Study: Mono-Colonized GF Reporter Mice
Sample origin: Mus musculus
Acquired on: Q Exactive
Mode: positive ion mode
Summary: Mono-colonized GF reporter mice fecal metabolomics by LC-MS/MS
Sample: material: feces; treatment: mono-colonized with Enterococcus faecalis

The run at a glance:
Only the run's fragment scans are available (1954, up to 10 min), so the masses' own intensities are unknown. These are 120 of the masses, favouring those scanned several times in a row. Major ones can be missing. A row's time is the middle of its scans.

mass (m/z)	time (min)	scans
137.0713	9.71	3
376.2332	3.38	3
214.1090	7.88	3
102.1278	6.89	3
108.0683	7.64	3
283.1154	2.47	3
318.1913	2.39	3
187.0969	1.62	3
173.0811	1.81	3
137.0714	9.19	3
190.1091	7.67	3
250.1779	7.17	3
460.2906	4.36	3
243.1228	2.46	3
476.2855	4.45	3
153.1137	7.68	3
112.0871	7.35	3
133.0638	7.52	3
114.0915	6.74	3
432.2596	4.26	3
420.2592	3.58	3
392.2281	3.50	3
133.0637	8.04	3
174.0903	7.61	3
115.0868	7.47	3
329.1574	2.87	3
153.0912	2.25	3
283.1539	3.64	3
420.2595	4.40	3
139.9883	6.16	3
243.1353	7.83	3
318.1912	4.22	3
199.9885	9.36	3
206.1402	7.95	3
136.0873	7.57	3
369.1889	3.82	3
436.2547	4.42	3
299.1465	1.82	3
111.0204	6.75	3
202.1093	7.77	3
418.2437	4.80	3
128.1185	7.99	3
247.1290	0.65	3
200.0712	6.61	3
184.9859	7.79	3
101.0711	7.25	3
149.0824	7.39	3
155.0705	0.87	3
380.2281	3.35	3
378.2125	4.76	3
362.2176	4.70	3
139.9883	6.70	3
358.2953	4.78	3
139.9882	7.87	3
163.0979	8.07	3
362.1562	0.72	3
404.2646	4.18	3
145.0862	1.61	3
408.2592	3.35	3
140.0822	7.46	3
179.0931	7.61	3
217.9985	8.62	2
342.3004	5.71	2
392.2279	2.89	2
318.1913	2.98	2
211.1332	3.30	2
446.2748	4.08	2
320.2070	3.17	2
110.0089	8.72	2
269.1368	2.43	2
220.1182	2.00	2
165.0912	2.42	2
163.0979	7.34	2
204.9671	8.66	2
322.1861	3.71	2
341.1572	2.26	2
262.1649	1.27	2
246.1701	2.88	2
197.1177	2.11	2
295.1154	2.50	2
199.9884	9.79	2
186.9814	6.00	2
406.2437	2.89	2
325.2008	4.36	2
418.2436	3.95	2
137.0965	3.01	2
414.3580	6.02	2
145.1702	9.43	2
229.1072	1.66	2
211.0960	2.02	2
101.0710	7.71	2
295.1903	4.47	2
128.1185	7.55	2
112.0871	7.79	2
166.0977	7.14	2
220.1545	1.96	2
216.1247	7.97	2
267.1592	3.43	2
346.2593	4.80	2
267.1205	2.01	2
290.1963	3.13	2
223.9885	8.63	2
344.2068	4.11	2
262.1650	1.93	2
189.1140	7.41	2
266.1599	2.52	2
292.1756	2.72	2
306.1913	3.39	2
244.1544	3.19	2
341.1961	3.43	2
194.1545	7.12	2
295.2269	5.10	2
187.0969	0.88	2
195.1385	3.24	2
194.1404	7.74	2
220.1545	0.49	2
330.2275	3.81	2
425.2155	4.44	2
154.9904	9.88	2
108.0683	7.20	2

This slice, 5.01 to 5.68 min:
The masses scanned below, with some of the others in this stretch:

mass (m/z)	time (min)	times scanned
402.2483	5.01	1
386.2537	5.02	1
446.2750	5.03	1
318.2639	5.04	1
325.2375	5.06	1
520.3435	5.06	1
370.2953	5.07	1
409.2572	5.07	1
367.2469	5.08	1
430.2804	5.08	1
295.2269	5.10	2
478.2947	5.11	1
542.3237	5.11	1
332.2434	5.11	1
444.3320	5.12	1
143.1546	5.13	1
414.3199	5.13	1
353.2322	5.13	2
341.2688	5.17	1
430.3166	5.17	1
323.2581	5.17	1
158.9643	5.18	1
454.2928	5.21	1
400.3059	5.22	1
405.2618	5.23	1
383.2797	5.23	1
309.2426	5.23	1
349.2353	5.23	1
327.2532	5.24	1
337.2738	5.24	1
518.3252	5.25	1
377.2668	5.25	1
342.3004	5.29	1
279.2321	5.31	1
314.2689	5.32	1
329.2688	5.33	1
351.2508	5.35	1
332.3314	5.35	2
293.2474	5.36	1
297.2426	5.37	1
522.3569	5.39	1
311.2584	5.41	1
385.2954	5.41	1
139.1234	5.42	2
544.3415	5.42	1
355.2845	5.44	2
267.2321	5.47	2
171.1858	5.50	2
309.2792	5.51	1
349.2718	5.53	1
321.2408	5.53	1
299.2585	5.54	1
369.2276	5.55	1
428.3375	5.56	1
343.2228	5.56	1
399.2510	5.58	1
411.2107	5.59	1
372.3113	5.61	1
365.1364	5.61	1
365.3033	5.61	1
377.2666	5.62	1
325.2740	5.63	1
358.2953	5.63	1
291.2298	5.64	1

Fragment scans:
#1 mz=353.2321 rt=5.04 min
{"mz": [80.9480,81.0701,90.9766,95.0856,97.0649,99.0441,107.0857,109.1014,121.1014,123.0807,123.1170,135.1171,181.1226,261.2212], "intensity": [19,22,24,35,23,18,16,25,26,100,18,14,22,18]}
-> C20H33O5+; most likely C20H32O5 as [M+H]+. No structure assigned.
Assigned peaks: 81.0701 C6H9+ | 95.0856 C7H11+ | 97.0649 C6H9O+ | 99.0441 C5H7O2+ | 107.0857 C8H11+ | 109.1014 C8H13+ | 123.1170 C9H15+ | 135.1171 C10H15+ | 181.1226 C11H17O2+ | 261.2212 C18H29O+ (loss of C2H4O4)

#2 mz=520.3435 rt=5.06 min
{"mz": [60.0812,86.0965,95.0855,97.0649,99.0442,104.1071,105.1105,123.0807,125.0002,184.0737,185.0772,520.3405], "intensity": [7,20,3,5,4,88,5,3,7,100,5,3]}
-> C26H51NO7P+; most likely C26H50NO7P as [M+H]+. No structure assigned.
Assigned peaks: 60.0812 C3H10N+ | 86.0965 C5H12N+ | 97.0649 C6H9O+ | 104.1071 C5H14NO+ | 125.0002 C2H6O4P+ | 184.0737 C5H15NO4P+ | 520.3405 precursor

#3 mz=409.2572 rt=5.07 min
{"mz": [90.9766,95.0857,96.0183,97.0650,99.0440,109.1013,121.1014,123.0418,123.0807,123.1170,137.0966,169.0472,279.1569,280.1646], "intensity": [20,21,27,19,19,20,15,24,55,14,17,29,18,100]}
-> C21H38NaO6+; most likely C21H38O6 as [M+Na]+. No structure assigned. Another ion of the same compound would help confirm this.
Assigned peaks: 95.0857 C7H11+ | 97.0650 C6H9O+ | 99.0440 C5H7O2+ | 109.1013 C8H13+ | 123.0418 C5H8NaO2+ | 123.1170 C9H15+ | 169.0472 C6H10NaO4+ | 279.1569 C14H24NaO4+

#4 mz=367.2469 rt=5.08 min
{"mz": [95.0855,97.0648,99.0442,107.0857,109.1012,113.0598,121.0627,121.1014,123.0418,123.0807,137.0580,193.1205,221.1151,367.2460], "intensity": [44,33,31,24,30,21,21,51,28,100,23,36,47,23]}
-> Best ion formula, uncertain: C21H35O5+.
Assigned peaks: 95.0855 C7H11+ | 97.0648 C6H9O+ | 99.0442 C5H7O2+ | 107.0857 C8H11+ | 109.1012 C8H13+ | 113.0598 C6H9O2+ | 367.2460 precursor

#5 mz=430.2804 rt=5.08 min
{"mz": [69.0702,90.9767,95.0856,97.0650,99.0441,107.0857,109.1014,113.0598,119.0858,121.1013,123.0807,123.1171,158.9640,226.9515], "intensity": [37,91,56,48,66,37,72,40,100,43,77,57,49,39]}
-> Best ion formula, uncertain: C22H40NO7+.
Assigned peaks: 69.0702 C5H9+ | 95.0856 C7H11+ | 97.0650 C6H9O+ | 99.0441 C5H7O2+ | 107.0857 C8H11+ | 109.1014 C8H13+ | 113.0598 C6H9O2+ | 119.0858 C9H11+ | 123.1171 C9H15+

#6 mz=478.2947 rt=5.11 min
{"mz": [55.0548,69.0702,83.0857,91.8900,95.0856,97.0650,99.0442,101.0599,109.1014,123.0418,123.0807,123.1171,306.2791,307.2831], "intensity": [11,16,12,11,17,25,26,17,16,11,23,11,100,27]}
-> C23H45NO7P+; most likely C23H44NO7P as [M+H]+. No structure assigned. This scan alone may not settle the call.
Assigned peaks: 55.0548 C4H7+ | 69.0702 C5H9+ | 83.0857 C6H11+ | 95.0856 C7H11+ | 97.0650 C6H9O+ | 99.0442 C5H7O2+ | 101.0599 C5H9O2+ | 109.1014 C8H13+ | 123.1171 C9H15+ | 306.2791 C20H36NO+

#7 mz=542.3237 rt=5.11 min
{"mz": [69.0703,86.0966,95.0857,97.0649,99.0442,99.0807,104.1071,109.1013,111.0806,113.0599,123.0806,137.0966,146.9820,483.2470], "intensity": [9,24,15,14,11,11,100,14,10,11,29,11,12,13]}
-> Appears at about the same time as scan 2, and the two masses fit one molecule, C26H50NO7P, as [M+H]+ there and [M+Na]+ here. A weak lead: LPC 18:2, C26H50NO7P, [M+Na]+. Another ion of the same compound would help confirm this.
Assigned peaks: 69.0703 C5H9+ | 86.0966 C5H12N+ | 95.0857 C7H11+ | 97.0649 C6H9O+ | 99.0442 C5H7O2+ | 99.0807 C6H11O+ | 104.1071 C5H14NO+ | 109.1013 C8H13+ | 111.0806 C7H11O+ | 113.0599 C6H9O2+ | 146.9820 C2H5NaO4P+ | 483.2470 C23H41NaO7P+ (loss of C3H9N)

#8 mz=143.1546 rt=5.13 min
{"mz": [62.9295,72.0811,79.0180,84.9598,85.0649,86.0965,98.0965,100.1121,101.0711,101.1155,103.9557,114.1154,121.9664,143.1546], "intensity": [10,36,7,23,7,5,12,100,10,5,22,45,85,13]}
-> C8H19N2+; most likely C8H18N2 as [M+H]+. No structure assigned.
Assigned peaks: 72.0811 C4H10N+ (loss of C4H9N) | 86.0965 C5H12N+ (loss of C3H7N) | 98.0965 C6H12N+ (loss of C2H7N) | 100.1121 C6H14N+ (loss of C2H5N) | 143.1546 precursor

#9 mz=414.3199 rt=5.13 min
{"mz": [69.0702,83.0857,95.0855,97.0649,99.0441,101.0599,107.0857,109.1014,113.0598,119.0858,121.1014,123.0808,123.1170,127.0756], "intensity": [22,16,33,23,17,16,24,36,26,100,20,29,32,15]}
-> C23H44NO5+; most likely C23H40O5 as [M+NH4]+. No structure assigned.
Assigned peaks: 69.0702 C5H9+ | 83.0857 C6H11+ | 95.0855 C7H11+ | 97.0649 C6H9O+ | 99.0441 C5H7O2+ | 101.0599 C5H9O2+ | 107.0857 C8H11+ | 109.1014 C8H13+ | 113.0598 C6H9O2+ | 119.0858 C9H11+ | 123.1170 C9H15+ | 127.0756 C7H11O2+

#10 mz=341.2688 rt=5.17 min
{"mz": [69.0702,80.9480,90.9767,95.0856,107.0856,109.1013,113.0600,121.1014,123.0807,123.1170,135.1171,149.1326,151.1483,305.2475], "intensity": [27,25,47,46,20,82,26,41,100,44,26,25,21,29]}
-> C20H37O4+; most likely C20H36O4 as [M+H]+. No structure assigned.
Assigned peaks: 69.0702 C5H9+ | 95.0856 C7H11+ | 107.0856 C8H11+ | 109.1013 C8H13+ | 113.0600 C6H9O2+ | 123.1170 C9H15+ | 135.1171 C10H15+ | 149.1326 C11H17+ | 151.1483 C11H19+ | 305.2475 C20H33O2+ (loss of 2 H2O)

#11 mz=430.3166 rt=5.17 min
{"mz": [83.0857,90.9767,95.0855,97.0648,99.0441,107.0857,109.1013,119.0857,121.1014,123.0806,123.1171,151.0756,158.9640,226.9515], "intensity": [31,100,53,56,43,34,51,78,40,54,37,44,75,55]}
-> Best ion formula, uncertain: C23H44NO6+. The call may need more than this one scan.
Assigned peaks: 83.0857 C6H11+ | 95.0855 C7H11+ | 97.0648 C6H9O+ | 99.0441 C5H7O2+ | 107.0857 C8H11+ | 109.1013 C8H13+ | 119.0857 C9H11+ | 123.1171 C9H15+ | 151.0756 C9H11O2+

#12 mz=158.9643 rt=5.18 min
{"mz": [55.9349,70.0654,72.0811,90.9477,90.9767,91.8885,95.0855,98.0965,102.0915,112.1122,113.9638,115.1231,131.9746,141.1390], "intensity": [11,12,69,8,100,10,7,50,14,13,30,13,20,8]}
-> No confident match or formula.

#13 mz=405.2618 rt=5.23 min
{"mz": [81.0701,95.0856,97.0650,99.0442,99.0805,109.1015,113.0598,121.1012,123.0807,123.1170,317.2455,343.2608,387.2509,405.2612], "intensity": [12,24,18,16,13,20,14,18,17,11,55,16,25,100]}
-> C22H38NaO5+; most likely C22H38O5 as [M+Na]+. No structure assigned.
Assigned peaks: 81.0701 C6H9+ | 95.0856 C7H11+ | 97.0650 C6H9O+ | 99.0442 C5H7O2+ | 99.0805 C6H11O+ | 109.1015 C8H13+ | 113.0598 C6H9O2+ | 123.1170 C9H15+ | 317.2455 C19H34NaO2+ (loss of C3H4O3) | 343.2608 C21H36NaO2+ (loss of CH2O3) | 387.2509 C22H36NaO4+ (loss of H2O) | 405.2612 precursor

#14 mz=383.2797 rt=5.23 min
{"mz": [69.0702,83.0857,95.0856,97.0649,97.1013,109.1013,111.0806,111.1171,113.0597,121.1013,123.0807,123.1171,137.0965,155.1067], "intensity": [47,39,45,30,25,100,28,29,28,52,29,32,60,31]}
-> Comes out with scan 13, and the two masses fit one molecule, C22H38O5, as [M+Na]+ there and [M+H]+ here. The ion is then C22H39O5+.
Assigned peaks: 69.0702 C5H9+ | 83.0857 C6H11+ | 95.0856 C7H11+ | 97.0649 C6H9O+ | 97.1013 C7H13+ | 109.1013 C8H13+ | 111.0806 C7H11O+ | 111.1171 C8H15+ | 113.0597 C6H9O2+ | 123.1171 C9H15+ | 155.1067 C9H15O2+

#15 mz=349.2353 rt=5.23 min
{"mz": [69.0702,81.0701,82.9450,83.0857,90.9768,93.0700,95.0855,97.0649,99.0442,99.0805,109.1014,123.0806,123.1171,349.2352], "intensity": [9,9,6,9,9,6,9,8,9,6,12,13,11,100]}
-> C19H34NaO4+; most likely C19H34O4 as [M+Na]+. No structure assigned. Another ion of the same compound would help confirm this.
Assigned peaks: 69.0702 C5H9+ | 81.0701 C6H9+ | 83.0857 C6H11+ | 93.0700 C7H9+ | 95.0855 C7H11+ | 97.0649 C6H9O+ | 99.0442 C5H7O2+ | 99.0805 C6H11O+ | 109.1014 C8H13+ | 123.1171 C9H15+ | 349.2352 precursor

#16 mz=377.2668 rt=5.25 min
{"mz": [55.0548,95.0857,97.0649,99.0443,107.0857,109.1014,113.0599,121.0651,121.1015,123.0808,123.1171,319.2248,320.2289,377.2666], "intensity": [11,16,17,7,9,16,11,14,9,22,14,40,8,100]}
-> Best ion formula, uncertain: C21H38NaO4+. This scan alone may not settle the call.
Assigned peaks: 55.0548 C4H7+ | 95.0857 C7H11+ | 97.0649 C6H9O+ | 99.0443 C5H7O2+ | 107.0857 C8H11+ | 109.1014 C8H13+ | 113.0599 C6H9O2+ | 121.0651 C8H9O+ | 123.1171 C9H15+ | 319.2248 C18H32NaO3+ (loss of C3H6O) | 377.2666 precursor

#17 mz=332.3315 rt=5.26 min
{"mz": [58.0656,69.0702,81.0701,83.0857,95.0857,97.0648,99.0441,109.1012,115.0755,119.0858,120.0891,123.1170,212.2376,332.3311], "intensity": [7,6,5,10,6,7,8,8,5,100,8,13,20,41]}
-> Tentatively dodecyl-[(4-ethylphenyl)methyl]-dimethylazanium, CCCCCCCCCCCC[N+](C)(C)Cc1ccc(CC)cc1 or a related isomer (C23H42N, [M]+).
Assigned peaks: 58.0656 C3H8N+ | 69.0702 C5H9+ | 81.0701 C6H9+ | 83.0857 C6H11+ | 95.0857 C7H11+ | 109.1012 C8H13+ | 119.0858 C9H11+ | 123.1170 C9H15+ | 212.2376 C14H30N+ | 332.3311 precursor
Candidates for C23H42N [M]+, with the chance of each: dodecyl-[(4-ethylphenyl)methyl]-dimethylazanium, CCCCCCCCCCCC[N+](C)(C)Cc1ccc(CC)cc1 35% | none of these 65%

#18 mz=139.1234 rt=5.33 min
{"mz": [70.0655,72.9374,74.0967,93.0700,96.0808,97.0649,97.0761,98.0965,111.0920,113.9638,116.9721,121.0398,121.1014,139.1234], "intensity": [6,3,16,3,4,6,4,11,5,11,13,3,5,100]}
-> Best ion formula, uncertain: C8H15N2+. The call may need more than this one scan.

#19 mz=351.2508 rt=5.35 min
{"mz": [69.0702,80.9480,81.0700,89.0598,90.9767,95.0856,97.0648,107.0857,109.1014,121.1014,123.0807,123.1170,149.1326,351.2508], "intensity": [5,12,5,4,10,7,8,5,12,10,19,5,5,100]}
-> C19H36NaO4+; most likely C19H36O4 as [M+Na]+. No structure assigned. Another ion of the same compound would help confirm this.
Assigned peaks: 69.0702 C5H9+ | 81.0700 C6H9+ | 95.0856 C7H11+ | 97.0648 C6H9O+ | 107.0857 C8H11+ | 109.1014 C8H13+ | 123.1170 C9H15+ | 149.1326 C11H17+ | 351.2508 precursor

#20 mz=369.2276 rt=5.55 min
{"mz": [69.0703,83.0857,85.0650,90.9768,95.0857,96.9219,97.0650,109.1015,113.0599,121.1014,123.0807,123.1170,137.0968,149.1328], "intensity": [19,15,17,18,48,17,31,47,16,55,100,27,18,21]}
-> C20H33O6+; most likely C20H32O6 as [M+H]+. No structure assigned.
Assigned peaks: 69.0703 C5H9+ | 83.0857 C6H11+ | 85.0650 C5H9O+ | 95.0857 C7H11+ | 97.0650 C6H9O+ | 109.1015 C8H13+ | 113.0599 C6H9O2+ | 123.1170 C9H15+ | 149.1328 C11H17+

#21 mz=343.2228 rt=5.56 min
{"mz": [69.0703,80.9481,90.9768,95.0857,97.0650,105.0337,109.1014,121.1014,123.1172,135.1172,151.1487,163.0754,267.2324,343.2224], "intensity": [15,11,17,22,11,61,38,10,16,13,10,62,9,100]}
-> Fragments with one fitting formula: 151.1487 C11H19+, 135.1172 C10H15+, 123.1172 C9H15+, 109.1014 C8H13+, 97.0650 C6H9O+, 95.0857 C7H11+, 69.0703 C5H9+. Ranked ion formulas (unconfirmed): C17H31N2O5+ 0.28.

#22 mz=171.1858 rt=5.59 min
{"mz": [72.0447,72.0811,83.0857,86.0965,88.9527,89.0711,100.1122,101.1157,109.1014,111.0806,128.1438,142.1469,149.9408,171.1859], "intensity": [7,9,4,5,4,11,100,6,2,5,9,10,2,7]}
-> C10H23N2+; most likely C10H22N2 as [M+H]+. No structure assigned.
Assigned peaks: 72.0811 C4H10N+ (loss of C6H13N) | 86.0965 C5H12N+ (loss of C5H11N) | 100.1122 C6H14N+ (loss of C4H9N) | 128.1438 C8H18N+ (loss of C2H5N) | 171.1859 precursor

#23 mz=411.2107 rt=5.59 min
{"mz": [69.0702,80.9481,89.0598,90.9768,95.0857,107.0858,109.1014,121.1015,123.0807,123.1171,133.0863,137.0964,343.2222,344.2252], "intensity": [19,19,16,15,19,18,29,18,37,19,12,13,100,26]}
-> Fragments with one fitting formula: 133.0863 C6H13O3+, 123.1171 C9H15+, 109.1014 C8H13+, 107.0858 C8H11+, 95.0857 C7H11+, 89.0598 C4H9O2+, 69.0702 C5H9+. Often a marker: 89.0598 (polyethylene glycol unit); isomers are possible.

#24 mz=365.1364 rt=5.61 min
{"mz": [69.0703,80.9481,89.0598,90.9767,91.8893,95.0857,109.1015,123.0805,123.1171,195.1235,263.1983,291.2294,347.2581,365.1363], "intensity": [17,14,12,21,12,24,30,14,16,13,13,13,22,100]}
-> Best ion formula, uncertain: C20H22NaO5+.
Assigned peaks: 69.0703 C5H9+ | 95.0857 C7H11+ | 109.1015 C8H13+ | 123.1171 C9H15+ | 365.1363 precursor

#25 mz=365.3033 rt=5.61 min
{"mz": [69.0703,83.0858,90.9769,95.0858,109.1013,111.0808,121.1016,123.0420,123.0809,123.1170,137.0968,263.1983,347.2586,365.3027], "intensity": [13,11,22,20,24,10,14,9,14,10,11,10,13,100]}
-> Best ion formula, uncertain: C21H42NaO3+.
Assigned peaks: 69.0703 C5H9+ | 83.0858 C6H11+ | 95.0858 C7H11+ | 109.1013 C8H13+ | 111.0808 C7H11O+ | 123.0420 C5H8NaO2+ | 123.1170 C9H15+ | 263.1983 C15H28NaO2+ | 365.3027 precursor

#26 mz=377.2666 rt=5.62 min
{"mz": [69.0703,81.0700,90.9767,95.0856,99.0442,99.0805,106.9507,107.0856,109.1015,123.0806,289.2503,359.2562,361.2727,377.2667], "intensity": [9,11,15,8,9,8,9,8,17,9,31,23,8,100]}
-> C21H38NaO4+; most likely C21H38O4 as [M+Na]+. No structure assigned.
Assigned peaks: 69.0703 C5H9+ | 81.0700 C6H9+ | 95.0856 C7H11+ | 99.0442 C5H7O2+ | 99.0805 C6H11O+ | 107.0856 C8H11+ | 109.1015 C8H13+ | 289.2503 C18H34NaO+ (loss of C3H4O3) | 359.2562 C21H36NaO3+ (loss of H2O) | 377.2667 precursor

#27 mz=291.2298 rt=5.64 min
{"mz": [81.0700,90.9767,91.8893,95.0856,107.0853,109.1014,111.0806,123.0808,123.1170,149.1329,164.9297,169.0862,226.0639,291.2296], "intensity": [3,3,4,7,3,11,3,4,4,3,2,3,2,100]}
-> C17H32NaO2+; most likely C17H32O2 as [M+Na]+. No structure assigned. Another ion of the same compound would help confirm this.
Assigned peaks: 81.0700 C6H9+ | 95.0856 C7H11+ | 107.0853 C8H11+ | 109.1014 C8H13+ | 111.0806 C7H11O+ | 123.1170 C9H15+ | 149.1329 C11H17+ | 291.2296 precursor

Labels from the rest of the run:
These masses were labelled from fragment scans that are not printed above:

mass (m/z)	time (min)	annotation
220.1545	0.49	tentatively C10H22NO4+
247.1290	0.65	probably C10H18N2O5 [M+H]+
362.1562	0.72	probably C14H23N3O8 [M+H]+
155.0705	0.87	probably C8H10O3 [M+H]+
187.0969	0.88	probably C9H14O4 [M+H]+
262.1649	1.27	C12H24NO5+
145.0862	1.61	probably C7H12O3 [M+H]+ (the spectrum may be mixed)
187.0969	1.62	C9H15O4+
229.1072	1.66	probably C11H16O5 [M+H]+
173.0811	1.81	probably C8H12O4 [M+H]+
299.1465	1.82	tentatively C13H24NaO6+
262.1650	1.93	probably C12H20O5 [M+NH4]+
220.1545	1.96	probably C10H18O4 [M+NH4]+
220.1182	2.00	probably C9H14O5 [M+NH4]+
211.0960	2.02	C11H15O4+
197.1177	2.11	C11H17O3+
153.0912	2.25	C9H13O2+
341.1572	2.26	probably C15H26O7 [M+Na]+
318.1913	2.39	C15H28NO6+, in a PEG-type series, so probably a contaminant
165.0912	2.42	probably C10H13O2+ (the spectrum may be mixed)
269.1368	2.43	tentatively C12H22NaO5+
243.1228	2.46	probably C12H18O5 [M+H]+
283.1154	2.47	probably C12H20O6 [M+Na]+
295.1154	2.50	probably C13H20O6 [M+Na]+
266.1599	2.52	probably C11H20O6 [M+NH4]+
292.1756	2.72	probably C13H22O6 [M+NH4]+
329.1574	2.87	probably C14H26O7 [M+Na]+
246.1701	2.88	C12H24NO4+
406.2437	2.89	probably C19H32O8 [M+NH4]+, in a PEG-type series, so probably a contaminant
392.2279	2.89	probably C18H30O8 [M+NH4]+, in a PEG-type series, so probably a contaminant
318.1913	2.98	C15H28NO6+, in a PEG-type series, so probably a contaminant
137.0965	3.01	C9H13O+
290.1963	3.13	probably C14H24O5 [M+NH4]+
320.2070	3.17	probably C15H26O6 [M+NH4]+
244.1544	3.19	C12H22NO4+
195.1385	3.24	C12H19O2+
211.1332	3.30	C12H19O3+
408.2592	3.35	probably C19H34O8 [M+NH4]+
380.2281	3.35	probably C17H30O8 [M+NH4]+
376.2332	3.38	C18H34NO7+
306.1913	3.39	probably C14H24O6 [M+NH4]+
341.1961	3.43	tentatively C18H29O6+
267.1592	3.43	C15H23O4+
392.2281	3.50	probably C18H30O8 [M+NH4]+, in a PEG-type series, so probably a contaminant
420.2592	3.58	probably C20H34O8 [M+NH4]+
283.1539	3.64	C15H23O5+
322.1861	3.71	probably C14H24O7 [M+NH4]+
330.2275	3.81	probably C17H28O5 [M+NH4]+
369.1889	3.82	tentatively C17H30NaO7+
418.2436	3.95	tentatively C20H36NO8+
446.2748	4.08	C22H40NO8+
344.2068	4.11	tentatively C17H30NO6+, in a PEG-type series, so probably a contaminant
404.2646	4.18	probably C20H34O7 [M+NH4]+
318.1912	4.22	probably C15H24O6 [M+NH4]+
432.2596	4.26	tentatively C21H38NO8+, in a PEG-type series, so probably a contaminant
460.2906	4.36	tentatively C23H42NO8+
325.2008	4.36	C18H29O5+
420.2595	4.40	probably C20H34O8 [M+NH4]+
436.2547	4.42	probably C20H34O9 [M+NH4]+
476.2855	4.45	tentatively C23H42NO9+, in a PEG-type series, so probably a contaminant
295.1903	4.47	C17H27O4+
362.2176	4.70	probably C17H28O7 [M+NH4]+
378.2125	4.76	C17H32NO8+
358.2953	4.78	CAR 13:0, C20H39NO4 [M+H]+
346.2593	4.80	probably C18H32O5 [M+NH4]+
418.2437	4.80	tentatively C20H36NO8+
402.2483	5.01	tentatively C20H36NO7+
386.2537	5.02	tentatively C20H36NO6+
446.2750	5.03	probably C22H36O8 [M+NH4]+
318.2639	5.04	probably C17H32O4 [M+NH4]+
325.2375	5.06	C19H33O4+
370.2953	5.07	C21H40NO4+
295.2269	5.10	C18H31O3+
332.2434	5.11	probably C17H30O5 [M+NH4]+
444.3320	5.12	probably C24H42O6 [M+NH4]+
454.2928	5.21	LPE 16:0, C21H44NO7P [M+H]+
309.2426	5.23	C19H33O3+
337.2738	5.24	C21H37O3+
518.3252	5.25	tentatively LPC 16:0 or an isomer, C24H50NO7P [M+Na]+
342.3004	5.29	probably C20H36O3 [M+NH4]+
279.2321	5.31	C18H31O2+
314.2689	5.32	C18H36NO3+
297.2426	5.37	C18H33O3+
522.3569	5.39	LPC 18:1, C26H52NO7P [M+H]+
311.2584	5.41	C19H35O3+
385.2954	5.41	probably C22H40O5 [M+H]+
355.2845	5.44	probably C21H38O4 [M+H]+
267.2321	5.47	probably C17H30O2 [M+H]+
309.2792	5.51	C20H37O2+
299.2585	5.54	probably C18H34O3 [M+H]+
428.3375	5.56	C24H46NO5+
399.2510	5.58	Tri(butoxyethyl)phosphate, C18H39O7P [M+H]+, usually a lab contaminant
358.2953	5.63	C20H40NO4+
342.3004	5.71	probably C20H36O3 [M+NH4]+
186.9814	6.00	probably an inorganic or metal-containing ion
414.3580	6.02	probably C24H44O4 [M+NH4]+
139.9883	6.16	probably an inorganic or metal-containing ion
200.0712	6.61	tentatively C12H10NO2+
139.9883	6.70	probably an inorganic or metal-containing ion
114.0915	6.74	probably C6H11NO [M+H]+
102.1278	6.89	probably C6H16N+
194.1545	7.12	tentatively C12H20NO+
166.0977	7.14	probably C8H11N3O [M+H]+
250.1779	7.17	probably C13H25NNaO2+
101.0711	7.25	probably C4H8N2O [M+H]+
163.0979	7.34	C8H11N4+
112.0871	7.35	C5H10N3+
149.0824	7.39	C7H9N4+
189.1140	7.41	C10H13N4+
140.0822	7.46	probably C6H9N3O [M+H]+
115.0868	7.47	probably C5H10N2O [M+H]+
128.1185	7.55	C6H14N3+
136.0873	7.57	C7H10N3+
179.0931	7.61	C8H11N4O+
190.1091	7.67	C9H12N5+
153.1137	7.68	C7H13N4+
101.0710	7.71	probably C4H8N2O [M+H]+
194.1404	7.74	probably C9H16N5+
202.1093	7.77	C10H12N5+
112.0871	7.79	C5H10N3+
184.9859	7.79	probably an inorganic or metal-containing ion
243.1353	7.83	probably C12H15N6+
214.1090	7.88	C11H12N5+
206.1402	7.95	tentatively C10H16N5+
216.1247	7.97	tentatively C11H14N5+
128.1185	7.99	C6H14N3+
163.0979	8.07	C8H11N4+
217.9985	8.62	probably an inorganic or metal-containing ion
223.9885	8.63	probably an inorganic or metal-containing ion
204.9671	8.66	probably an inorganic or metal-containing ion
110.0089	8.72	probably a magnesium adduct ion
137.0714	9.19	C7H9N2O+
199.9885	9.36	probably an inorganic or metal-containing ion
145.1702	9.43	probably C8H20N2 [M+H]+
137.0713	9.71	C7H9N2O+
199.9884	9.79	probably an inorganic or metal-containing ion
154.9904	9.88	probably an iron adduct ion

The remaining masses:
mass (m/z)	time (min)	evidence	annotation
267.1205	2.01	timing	probably [M+Na]+ of the molecule that gives 262.1650 (C12H20O5)
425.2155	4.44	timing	probably [M+Na]+ of the molecule that gives 420.2595 (C20H34O8)
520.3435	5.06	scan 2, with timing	probably [M+H]+ of the molecule that gives 542.3237 (tentatively LPC 18:2)
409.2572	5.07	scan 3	probably C21H38O6 [M+Na]+
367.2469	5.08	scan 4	tentatively C21H35O5+
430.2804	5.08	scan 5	tentatively C22H40NO7+
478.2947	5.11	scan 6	probably C23H44NO7P [M+H]+
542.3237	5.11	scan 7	tentatively LPC 18:2, C26H50NO7P [M+Na]+
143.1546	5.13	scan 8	probably C8H18N2 [M+H]+
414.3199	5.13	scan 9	probably C23H40O5 [M+NH4]+
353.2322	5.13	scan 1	probably C20H32O5 [M+H]+
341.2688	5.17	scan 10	probably C20H36O4 [M+H]+
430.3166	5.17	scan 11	tentatively C23H44NO6+
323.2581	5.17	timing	probably [M+H-H2O]+ of the molecule that gives 341.2688 (C20H36O4)
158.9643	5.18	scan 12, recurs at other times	no label (perhaps background, or a peak's tail)
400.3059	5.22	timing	probably [M+NH4]+ of the molecule that gives 383.2797 (C22H38O5)
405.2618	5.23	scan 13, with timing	probably [M+Na]+ of the molecule that gives 383.2797 (C22H38O5)
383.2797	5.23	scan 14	probably C22H38O5 [M+H]+
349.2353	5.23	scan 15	probably C19H34O4 [M+Na]+
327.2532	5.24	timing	probably [M+H]+ of the molecule that gives 349.2353 (C19H34O4)
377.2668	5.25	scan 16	tentatively C21H38NaO4+
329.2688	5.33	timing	probably [M+H]+ of the molecule that gives 351.2508 (C19H36O4)
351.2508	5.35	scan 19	probably C19H36O4 [M+Na]+
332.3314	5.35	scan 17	tentatively dodecyl-[(4-ethylphenyl)methyl]-dimethylazanium or an isomer, C23H42N [M]+, usually a lab contaminant
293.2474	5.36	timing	probably [M+H-2H2O]+ of the molecule that gives 351.2508 (C19H36O4)
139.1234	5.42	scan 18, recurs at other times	tentatively C8H15N2+ (perhaps background, or a peak's tail)
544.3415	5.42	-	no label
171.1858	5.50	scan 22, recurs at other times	probably C10H22N2 [M+H]+ (perhaps background, or a peak's tail)
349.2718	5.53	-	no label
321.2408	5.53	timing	probably [M+Na]+ of the molecule that gives 299.2585 (C18H34O3)
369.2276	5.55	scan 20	probably C20H32O6 [M+H]+
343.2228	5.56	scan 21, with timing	probably [M+2Na-H]+ of the molecule that gives 299.2585 (C18H34O3)
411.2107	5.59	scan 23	no label
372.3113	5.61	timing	probably [M+NH4]+ of the molecule that gives 377.2666 (C21H38O4)
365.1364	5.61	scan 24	tentatively C20H22NaO5+
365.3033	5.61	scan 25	tentatively C21H42NaO3+
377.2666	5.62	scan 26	probably C21H38O4 [M+Na]+
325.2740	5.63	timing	probably [M+H]+ of the molecule that gives 342.3004 (C20H36O3)
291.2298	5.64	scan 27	probably C17H32O2 [M+Na]+
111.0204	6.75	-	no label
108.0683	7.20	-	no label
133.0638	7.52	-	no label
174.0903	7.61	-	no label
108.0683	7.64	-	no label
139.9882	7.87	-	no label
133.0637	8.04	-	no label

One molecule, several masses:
- At 1.93 min, 2 masses probably come from one molecule, C12H20O5: 262.1650 [M+NH4]+ and 267.1205 [M+Na]+.
- At 4.40 min, 2 masses probably come from one molecule, C20H34O8: 420.2595 [M+NH4]+ and 425.2155 [M+Na]+.
- At 5.11 min, 2 masses probably come from one molecule, tentatively LPC 18:2 (C26H50NO7P): 542.3237 [M+Na]+ and 520.3435 [M+H]+.
- At 5.17 min, 2 masses probably come from one molecule, C20H36O4: 341.2688 [M+H]+ and 323.2581 [M+H-H2O]+.
- At 5.23 min, 3 masses probably come from one molecule, C22H38O5: 383.2797 [M+H]+, 405.2618 [M+Na]+ and 400.3059 [M+NH4]+.
- At 5.23 min, 2 masses probably come from one molecule, C19H34O4: 349.2353 [M+Na]+ and 327.2532 [M+H]+.
- At 5.35 min, 3 masses probably come from one molecule, C19H36O4: 351.2508 [M+Na]+, 329.2688 [M+H]+ and 293.2474 [M+H-2H2O]+.
- At 5.54 min, 3 masses probably come from one molecule, C18H34O3: 299.2585 [M+H]+, 321.2408 [M+Na]+ and 343.2228 [M+2Na-H]+.
- At 5.62 min, 2 masses probably come from one molecule, C21H38O4: 377.2666 [M+Na]+ and 372.3113 [M+NH4]+.
- At 5.71 min, 2 masses probably come from one molecule, C20H36O3: 342.3004 [M+NH4]+ and 325.2740 [M+H]+.